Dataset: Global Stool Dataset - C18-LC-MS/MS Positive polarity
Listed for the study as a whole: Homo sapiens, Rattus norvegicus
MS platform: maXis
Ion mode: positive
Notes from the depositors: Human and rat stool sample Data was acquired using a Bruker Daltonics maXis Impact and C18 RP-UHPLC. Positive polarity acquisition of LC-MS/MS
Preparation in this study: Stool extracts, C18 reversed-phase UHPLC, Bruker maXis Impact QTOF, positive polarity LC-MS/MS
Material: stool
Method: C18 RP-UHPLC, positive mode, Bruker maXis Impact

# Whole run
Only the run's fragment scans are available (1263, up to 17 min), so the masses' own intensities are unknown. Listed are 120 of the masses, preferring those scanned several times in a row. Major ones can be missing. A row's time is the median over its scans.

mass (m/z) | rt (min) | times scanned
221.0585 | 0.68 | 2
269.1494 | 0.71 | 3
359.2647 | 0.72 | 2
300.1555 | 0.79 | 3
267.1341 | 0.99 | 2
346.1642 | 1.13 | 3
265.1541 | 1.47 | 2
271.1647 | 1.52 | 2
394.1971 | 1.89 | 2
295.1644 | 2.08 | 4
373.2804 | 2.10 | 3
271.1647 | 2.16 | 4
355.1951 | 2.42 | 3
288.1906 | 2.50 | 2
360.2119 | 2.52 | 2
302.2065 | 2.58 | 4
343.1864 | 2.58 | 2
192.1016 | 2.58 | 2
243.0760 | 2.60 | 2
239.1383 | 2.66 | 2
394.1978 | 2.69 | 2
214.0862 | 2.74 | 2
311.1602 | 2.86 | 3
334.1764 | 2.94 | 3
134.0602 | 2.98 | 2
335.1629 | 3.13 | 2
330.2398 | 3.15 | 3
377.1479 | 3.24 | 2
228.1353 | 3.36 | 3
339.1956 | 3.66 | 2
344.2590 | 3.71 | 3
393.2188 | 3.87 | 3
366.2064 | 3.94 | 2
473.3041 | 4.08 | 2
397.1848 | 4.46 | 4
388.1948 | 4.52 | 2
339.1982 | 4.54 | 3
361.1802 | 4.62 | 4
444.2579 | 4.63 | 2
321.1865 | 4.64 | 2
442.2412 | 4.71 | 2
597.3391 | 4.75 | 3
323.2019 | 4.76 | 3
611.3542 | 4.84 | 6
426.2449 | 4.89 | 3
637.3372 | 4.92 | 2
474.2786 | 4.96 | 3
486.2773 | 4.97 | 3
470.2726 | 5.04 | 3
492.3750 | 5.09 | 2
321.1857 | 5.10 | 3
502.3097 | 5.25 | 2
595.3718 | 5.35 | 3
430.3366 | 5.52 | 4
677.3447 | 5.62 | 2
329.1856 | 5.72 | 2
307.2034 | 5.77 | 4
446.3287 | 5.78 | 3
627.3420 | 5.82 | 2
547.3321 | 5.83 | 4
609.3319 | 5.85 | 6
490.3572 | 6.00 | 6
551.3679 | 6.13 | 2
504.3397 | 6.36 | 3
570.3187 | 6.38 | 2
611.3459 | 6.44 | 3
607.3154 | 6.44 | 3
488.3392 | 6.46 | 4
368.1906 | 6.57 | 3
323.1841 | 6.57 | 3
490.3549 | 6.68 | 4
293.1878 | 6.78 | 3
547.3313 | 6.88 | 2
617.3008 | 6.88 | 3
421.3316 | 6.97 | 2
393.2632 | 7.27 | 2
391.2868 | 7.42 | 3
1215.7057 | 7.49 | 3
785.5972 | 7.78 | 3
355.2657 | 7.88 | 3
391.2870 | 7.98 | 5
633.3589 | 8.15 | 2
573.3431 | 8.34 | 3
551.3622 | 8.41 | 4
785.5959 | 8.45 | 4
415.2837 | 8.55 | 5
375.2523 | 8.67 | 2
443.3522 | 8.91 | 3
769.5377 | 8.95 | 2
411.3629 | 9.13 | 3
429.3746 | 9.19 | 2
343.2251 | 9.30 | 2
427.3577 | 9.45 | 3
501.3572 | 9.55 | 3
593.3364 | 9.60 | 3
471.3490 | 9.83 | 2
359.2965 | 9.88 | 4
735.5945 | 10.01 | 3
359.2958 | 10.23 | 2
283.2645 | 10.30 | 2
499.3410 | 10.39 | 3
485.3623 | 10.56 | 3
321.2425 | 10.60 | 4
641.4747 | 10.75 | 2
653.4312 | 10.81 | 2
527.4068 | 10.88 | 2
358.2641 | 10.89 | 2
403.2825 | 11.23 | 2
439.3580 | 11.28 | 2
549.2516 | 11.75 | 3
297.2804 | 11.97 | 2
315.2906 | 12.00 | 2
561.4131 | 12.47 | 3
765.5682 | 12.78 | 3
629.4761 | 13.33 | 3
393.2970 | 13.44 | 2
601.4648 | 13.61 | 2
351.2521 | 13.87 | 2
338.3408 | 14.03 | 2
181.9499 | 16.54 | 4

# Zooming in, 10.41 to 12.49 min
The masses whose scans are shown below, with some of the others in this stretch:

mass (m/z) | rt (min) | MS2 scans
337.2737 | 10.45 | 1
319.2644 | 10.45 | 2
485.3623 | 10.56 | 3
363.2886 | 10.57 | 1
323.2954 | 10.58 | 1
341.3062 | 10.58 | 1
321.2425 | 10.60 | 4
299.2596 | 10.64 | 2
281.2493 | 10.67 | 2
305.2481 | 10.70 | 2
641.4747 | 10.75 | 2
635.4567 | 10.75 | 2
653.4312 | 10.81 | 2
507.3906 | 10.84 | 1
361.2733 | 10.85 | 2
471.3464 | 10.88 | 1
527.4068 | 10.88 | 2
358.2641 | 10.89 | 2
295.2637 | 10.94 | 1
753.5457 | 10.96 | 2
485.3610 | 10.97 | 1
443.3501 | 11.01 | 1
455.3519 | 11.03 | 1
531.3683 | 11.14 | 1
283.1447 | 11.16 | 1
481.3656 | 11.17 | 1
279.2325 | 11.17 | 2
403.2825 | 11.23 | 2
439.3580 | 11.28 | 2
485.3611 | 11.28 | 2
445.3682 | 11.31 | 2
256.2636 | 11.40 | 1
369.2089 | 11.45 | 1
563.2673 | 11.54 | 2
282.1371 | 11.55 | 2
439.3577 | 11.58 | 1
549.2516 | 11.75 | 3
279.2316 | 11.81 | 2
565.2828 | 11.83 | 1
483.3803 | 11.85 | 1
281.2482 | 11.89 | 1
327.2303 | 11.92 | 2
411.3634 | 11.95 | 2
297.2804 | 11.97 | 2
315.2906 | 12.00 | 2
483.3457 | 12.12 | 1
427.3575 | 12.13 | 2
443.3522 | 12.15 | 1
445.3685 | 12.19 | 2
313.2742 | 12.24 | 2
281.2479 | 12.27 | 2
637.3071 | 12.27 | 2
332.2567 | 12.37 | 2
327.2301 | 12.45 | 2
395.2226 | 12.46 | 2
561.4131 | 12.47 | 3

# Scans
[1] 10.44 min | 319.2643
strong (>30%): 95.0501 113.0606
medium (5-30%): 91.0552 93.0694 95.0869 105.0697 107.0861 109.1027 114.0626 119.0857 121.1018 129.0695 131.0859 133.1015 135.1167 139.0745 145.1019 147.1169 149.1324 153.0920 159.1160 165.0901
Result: Ion formula C21H35O2+; adduct and structure open. Confidence 0.98.
Assigned peaks: 91.0552 C7H7+; 93.0694 C7H9+; 95.0501 C6H7O+; 105.0697 C8H9+; 107.0861 C8H11+; 113.0606 C6H9O2+; 119.0857 C9H11+; 121.1018 C9H13+; 129.0695 C10H9+; 131.0859 C10H11+; 133.1015 C10H13+; 135.1167 C10H15+; 145.1019 C11H13+; 147.1169 C11H15+; 149.1324 C11H17+; 153.0920 C9H13O2+

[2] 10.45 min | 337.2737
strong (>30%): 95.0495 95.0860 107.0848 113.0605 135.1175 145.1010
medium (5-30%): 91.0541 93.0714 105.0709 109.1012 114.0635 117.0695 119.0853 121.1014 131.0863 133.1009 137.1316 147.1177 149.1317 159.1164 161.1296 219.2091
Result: Ion formula probably C21H37O3+. Confidence 0.50.
Assigned peaks: 91.0541 C7H7+; 95.0495 C6H7O+; 95.0860 C7H11+; 105.0709 C8H9+; 107.0848 C8H11+; 109.1012 C8H13+; 113.0605 C6H9O2+; 117.0695 C9H9+; 119.0853 C9H11+; 121.1014 C9H13+; 131.0863 C10H11+; 133.1009 C10H13+; 135.1175 C10H15+; 145.1010 C11H13+; 147.1177 C11H15+; 159.1164 C12H15+

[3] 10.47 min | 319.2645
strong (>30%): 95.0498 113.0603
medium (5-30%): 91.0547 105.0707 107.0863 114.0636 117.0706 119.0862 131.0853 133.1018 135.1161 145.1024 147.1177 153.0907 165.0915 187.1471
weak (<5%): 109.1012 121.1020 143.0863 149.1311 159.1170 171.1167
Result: Ion formula C21H35O2+; adduct and structure open. Confidence 0.98.
Assigned peaks: 91.0547 C7H7+; 95.0498 C6H7O+; 105.0707 C8H9+; 107.0863 C8H11+; 109.1012 C8H13+; 113.0603 C6H9O2+; 117.0706 C9H9+; 119.0862 C9H11+; 121.1020 C9H13+; 131.0853 C10H11+; 133.1018 C10H13+; 135.1161 C10H15+; 143.0863 C11H11+; 145.1024 C11H13+; 147.1177 C11H15+; 153.0907 C9H13O2+; 159.1170 C12H15+; 165.0915 C10H13O2+; 171.1167 C13H15+

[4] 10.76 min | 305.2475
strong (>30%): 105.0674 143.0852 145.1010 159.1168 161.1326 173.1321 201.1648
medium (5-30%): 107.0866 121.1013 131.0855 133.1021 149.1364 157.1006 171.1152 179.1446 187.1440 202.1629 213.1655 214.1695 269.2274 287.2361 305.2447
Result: Ion formula C20H33O2+; adduct and structure open. Confidence 0.98.
Assigned peaks: 107.0866 C8H11+; 121.1013 C9H13+; 131.0855 C10H11+; 133.1021 C10H13+; 143.0852 C11H11+; 145.1010 C11H13+; 157.1006 C12H13+; 159.1168 C12H15+; 161.1326 C12H17+; 173.1321 C13H17+; 179.1446 C12H19O+; 201.1648 C15H21+; 269.2274 C20H29+ (loss of 2 H2O); 287.2361 C20H31O+ (loss of H2O); 305.2447 precursor

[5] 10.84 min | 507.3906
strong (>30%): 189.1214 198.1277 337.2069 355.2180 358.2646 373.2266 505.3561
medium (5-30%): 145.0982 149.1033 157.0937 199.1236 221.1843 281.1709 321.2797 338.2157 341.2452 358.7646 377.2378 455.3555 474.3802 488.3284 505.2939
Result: No confident formula. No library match.

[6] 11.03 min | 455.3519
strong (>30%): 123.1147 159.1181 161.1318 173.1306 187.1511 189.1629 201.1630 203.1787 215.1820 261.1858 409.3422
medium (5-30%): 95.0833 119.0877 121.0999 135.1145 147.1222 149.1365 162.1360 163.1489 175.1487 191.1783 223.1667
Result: Ion C30H47O3+, likely [M+H]+ of C30H46O3; structure open. Some main peaks are unassigned, so the spectrum may be mixed.

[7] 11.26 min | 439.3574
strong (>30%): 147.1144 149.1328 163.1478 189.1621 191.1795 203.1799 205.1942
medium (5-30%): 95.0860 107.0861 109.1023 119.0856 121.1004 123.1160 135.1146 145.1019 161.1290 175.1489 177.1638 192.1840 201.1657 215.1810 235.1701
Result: Ion formula C30H47O2+; adduct and structure open. Confidence 1.00. Class: Prenol lipids.
Assigned peaks: 95.0860 C7H11+; 107.0861 C8H11+; 109.1023 C8H13+; 119.0856 C9H11+; 145.1019 C11H13+; 149.1328 C11H17+; 163.1478 C12H19+; 175.1489 C13H19+; 177.1638 C13H21+; 191.1795 C14H23+; 203.1799 C15H23+; 215.1810 C16H23+; 235.1701 C15H23O2+

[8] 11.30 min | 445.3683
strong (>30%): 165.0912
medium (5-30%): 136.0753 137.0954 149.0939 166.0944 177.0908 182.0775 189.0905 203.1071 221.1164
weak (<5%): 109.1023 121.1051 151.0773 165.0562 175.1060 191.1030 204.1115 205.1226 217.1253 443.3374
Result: Ion formula C29H49O3+; adduct and structure open. Confidence 0.99. Class: Prenol lipids.
Assigned peaks: 137.0954 C9H13O+; 165.0912 C10H13O2+; 177.0908 C11H13O2+; 189.0905 C12H13O2+; 203.1071 C13H15O2+; 221.1164 C13H17O3+
Chance of each structure for C29H48O3 [M+H]+: Cc1c(C)c2c(c(C)c1O)CC(=O)C(C)(CCCC(C)CCCC(C)CCCC(C)C)O2, p=0.21; Cc1c(C)c2c(c(C)c1O)CCC(C=O)(CCCC(C)CCCC(C)CCCC(C)C)O2 (in silico), p=0.03; something else, p=0.76

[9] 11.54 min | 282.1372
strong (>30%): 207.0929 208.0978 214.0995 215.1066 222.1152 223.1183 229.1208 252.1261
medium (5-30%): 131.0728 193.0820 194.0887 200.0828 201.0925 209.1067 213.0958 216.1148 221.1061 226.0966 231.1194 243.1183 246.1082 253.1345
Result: Precursor loses CH2O to 252.1261, C2H4O2 to 222.1152. No confident formula. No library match.

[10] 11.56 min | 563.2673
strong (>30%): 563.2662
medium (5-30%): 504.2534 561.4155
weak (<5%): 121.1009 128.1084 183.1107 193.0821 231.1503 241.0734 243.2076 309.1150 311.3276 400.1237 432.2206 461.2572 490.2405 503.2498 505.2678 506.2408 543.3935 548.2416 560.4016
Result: Low-mass fragments fit 121.1009 C9H13+. No confident formula. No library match.

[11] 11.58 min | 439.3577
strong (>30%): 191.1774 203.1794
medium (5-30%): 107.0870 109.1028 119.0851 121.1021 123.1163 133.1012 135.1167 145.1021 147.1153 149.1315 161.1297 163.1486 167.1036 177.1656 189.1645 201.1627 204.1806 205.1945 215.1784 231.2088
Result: Ion formula C30H47O2+; adduct and structure open. A better scan would help confirm this. Confidence 0.96.
Assigned peaks: 119.0851 C9H11+; 121.1021 C9H13+; 123.1163 C9H15+; 133.1012 C10H13+; 135.1167 C10H15+; 145.1021 C11H13+; 163.1486 C12H19+; 189.1645 C14H21+; 203.1794 C15H23+; 205.1945 C15H25+

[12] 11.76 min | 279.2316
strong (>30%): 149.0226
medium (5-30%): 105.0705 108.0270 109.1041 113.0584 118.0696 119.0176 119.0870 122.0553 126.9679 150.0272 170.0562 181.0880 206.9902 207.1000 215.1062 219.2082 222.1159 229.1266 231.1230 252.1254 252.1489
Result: Ion formula probably C18H31O2+. A better scan would help confirm this. Some main peaks are unassigned, so the spectrum may be mixed.

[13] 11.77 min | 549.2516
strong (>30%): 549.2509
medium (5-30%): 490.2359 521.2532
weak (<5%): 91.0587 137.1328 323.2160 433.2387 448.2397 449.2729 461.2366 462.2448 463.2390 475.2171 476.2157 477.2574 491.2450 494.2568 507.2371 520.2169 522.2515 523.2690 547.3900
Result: Precursor loses CO to 521.2532. Low-mass fragments fit 137.1328 C10H17+. No confident formula. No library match.

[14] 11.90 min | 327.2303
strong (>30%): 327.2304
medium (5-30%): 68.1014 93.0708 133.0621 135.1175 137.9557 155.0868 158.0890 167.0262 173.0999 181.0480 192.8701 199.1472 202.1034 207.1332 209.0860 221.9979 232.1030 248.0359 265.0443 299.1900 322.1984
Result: Ion formula probably C20H32NaO2+. A better scan would help confirm this.

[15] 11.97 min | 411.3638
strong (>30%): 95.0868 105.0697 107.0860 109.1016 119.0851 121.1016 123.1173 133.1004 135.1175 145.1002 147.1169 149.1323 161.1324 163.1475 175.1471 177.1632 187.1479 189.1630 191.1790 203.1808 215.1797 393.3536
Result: Ion formula C29H47O+; adduct and structure open. Confidence 0.97.
Assigned peaks: 95.0868 C7H11+; 105.0697 C8H9+; 107.0860 C8H11+; 109.1016 C8H13+; 119.0851 C9H11+; 121.1016 C9H13+; 123.1173 C9H15+; 133.1004 C10H13+; 135.1175 C10H15+; 147.1169 C11H15+; 149.1323 C11H17+; 161.1324 C12H17+; 163.1475 C12H19+; 177.1632 C13H21+; 187.1479 C14H19+; 189.1630 C14H21+; 191.1790 C14H23+; 203.1808 C15H23+; 215.1797 C16H23+; 393.3536 C29H45+ (loss of H2O)

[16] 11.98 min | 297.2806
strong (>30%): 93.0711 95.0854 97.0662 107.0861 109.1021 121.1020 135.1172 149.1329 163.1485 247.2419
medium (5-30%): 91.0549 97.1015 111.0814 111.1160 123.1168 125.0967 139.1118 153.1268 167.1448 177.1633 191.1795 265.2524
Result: Ion C19H37O2+, likely [M+H]+ of C19H36O2; structure open. Confidence 0.81. Class: Fatty Acyls.
Assigned peaks: 91.0549 C7H7+; 93.0711 C7H9+; 95.0854 C7H11+; 97.1015 C7H13+; 107.0861 C8H11+; 109.1021 C8H13+; 111.0814 C7H11O+; 121.1020 C9H13+; 123.1168 C9H15+; 125.0967 C8H13O+; 135.1172 C10H15+; 139.1118 C9H15O+; 149.1329 C11H17+; 153.1268 C10H17O+; 163.1485 C12H19+; 247.2419 C18H31+; 265.2524 C18H33O+ (loss of CH4O)

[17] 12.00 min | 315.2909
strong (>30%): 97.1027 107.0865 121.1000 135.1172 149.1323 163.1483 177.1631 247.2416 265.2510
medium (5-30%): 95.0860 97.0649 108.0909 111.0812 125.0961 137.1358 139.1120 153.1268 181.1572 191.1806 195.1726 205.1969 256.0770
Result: Ion C19H39O3+, likely [M+H]+ of C19H38O3; structure open. Confidence 0.96. Class: Fatty Acyls.
Assigned peaks: 95.0860 C7H11+; 97.0649 C6H9O+; 107.0865 C8H11+; 111.0812 C7H11O+; 125.0961 C8H13O+; 135.1172 C10H15+; 139.1120 C9H15O+; 149.1323 C11H17+; 153.1268 C10H17O+; 163.1483 C12H19+; 247.2416 C18H31+

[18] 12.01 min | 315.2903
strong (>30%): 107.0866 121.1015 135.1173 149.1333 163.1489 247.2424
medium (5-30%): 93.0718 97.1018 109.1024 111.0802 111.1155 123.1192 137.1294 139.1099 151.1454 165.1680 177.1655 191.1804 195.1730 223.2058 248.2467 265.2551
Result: Ion C19H39O3+, likely [M+H]+ of C19H38O3; structure open. Confidence 0.96.
Assigned peaks: 97.1018 C7H13+; 107.0866 C8H11+; 109.1024 C8H13+; 111.0802 C7H11O+; 121.1015 C9H13+; 135.1173 C10H15+; 149.1333 C11H17+; 163.1489 C12H19+; 247.2424 C18H31+

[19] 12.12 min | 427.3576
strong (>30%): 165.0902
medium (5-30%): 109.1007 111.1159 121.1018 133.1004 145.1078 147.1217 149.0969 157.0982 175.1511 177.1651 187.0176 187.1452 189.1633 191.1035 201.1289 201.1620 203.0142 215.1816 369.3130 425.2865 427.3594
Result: Ion formula probably C29H47O2+.

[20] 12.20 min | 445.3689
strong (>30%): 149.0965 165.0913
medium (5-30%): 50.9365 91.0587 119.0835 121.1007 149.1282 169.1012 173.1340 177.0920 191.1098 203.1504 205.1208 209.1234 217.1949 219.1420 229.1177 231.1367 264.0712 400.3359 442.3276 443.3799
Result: Ion formula probably C29H49O3+.

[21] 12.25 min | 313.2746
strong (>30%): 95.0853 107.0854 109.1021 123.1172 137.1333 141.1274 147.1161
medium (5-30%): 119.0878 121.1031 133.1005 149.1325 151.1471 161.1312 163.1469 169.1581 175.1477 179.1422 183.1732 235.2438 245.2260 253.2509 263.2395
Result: Ion C19H37O3+, likely [M+H]+ of C19H36O3; structure open. Confidence 0.97. Class: Fatty Acyls.
Assigned peaks: 95.0853 C7H11+; 107.0854 C8H11+; 109.1021 C8H13+; 123.1172 C9H15+; 133.1005 C10H13+; 137.1333 C10H17+; 141.1274 C9H17O+; 149.1325 C11H17+; 169.1581 C11H21O+; 235.2438 C17H31+ (loss of C2H6O3); 245.2260 C18H29+
Chance of each structure for C19H36O3 [M+H]+: Methyl 10-oxooctadecanoate, CCCCCCCCC(=O)CCCCCCCCC(=O)OC, p=0.10; something else, p=0.90

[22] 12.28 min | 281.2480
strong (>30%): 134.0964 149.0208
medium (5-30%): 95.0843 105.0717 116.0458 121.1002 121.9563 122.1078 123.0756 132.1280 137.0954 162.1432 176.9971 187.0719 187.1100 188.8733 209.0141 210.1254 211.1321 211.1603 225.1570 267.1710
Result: Ion formula probably C18H33O2+. This spectrum alone may not be enough to confirm it. Some main peaks are unassigned, so the spectrum may be mixed.

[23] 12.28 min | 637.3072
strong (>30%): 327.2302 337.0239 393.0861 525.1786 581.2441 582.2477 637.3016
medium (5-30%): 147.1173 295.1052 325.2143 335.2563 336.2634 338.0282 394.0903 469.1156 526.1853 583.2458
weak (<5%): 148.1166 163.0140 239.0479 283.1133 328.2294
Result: Ion formula probably C33H51O8P2+. Confidence 0.58.
Assigned peaks: 147.1173 C11H15+; 239.0479 C11H12O4P+; 325.2143 C15H34O5P+; 327.2302 C15H36O5P+; 337.0239 C11H15O8P2+; 393.0861 C15H23O8P2+; 469.1156 C21H27O8P2+; 525.1786 C25H35O8P2+; 581.2441 C29H43O8P2+ (loss of C4H8); 637.3016 precursor
Chance of each structure for C33H50O8P2 [M+H]+: CC(C)(C)c1ccc(OP2(=O)OCC3(CO2)COP(=O)(Oc2ccc(C(C)(C)C)cc2C(C)(C)C)OC3)c(C(C)(C)C)c1, p=0.47; something else, p=0.53

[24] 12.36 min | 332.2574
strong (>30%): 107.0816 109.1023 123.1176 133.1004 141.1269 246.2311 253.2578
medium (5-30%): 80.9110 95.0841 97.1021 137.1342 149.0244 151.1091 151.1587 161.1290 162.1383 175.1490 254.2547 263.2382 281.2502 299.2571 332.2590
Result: Low-mass fragments fit 123.1176 C9H15+, 109.1023 C8H13+, 107.0816 C3H11N2O2+, 97.1021 C7H13+. No confident formula. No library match.

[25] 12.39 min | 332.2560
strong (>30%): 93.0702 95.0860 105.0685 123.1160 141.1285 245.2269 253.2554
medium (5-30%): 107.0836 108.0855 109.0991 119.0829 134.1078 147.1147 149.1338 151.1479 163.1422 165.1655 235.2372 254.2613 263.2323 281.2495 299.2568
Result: Low-mass fragments fit 151.1479 C11H19+, 149.1338 C11H17+, 141.1285 C9H17O+, 95.0860 C7H11+, 93.0702 C7H9+. No confident formula. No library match.

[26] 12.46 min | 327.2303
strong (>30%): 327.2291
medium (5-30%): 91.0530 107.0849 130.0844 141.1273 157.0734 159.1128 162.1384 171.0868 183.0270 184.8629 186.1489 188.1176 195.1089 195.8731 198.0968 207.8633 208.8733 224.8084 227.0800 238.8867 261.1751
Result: Ion formula probably C20H32NaO2+. A better scan would help confirm this. Some main peaks are unassigned, so the spectrum may be mixed.

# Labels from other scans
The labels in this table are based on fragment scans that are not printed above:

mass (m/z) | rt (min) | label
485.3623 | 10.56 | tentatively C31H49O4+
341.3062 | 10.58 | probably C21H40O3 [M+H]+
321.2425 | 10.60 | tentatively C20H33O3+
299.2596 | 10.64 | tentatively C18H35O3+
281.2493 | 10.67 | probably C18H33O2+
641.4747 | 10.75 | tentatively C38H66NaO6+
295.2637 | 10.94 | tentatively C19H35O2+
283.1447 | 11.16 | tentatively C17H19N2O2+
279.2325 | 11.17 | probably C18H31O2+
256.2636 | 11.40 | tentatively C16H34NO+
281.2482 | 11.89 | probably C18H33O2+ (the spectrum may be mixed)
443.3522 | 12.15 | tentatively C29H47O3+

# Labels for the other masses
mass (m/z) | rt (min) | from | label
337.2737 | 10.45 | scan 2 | tentatively C21H37O3+
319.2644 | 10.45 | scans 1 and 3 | C21H35O2+
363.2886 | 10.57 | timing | probably [M+Na]+ of the molecule that gives 341.3062 (C21H40O3)
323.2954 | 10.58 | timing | probably [M+H-H2O]+ of the molecule that gives 341.3062 (C21H40O3)
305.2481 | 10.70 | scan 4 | C20H33O2+
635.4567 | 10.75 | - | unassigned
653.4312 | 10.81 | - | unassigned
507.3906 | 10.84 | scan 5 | unassigned
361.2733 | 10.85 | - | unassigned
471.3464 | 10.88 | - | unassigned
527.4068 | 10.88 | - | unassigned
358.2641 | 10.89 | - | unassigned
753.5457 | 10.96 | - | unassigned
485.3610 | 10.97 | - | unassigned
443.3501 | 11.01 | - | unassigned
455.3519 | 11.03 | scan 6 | probably C30H46O3 [M+H]+ (the spectrum may be mixed)
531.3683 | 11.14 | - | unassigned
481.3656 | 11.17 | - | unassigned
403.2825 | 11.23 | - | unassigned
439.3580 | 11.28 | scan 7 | C30H47O2+
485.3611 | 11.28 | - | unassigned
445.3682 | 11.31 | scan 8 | C29H49O3+
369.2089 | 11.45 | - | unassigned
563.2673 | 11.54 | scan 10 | unassigned
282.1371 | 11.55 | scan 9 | unassigned
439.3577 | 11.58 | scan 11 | probably C30H47O2+
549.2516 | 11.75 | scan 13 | unassigned
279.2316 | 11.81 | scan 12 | tentatively C18H31O2+ (the spectrum may be mixed)
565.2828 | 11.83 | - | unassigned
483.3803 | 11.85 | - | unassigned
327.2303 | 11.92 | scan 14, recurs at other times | tentatively C20H32NaO2+ (perhaps background, or a peak's tail)
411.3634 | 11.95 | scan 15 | C29H47O+
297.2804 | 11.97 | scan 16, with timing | probably [M+H-H2O]+ of the molecule that gives 315.2906 (C19H38O3)
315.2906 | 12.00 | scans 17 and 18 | probably C19H38O3 [M+H]+
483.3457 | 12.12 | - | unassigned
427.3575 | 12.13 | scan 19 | tentatively C29H47O2+
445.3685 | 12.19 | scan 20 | tentatively C29H49O3+
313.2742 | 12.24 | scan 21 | probably C19H36O3 [M+H]+
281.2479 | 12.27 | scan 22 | tentatively C18H33O2+ (the spectrum may be mixed)
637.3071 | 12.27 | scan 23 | tentatively C33H51O8P2+
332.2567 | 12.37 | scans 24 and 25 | unassigned
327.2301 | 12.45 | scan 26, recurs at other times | tentatively C20H32NaO2+ (the spectrum may be mixed) (perhaps background, or a peak's tail)
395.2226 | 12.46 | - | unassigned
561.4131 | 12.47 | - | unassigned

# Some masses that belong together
- At 10.58 min, 3 masses probably come from one molecule, C21H40O3: 341.3062 [M+H]+, 363.2886 [M+Na]+ and 323.2954 [M+H-H2O]+.
- At 12.00 min, 2 masses probably come from one molecule, C19H38O3: 315.2906 [M+H]+ and 297.2804 [M+H-H2O]+.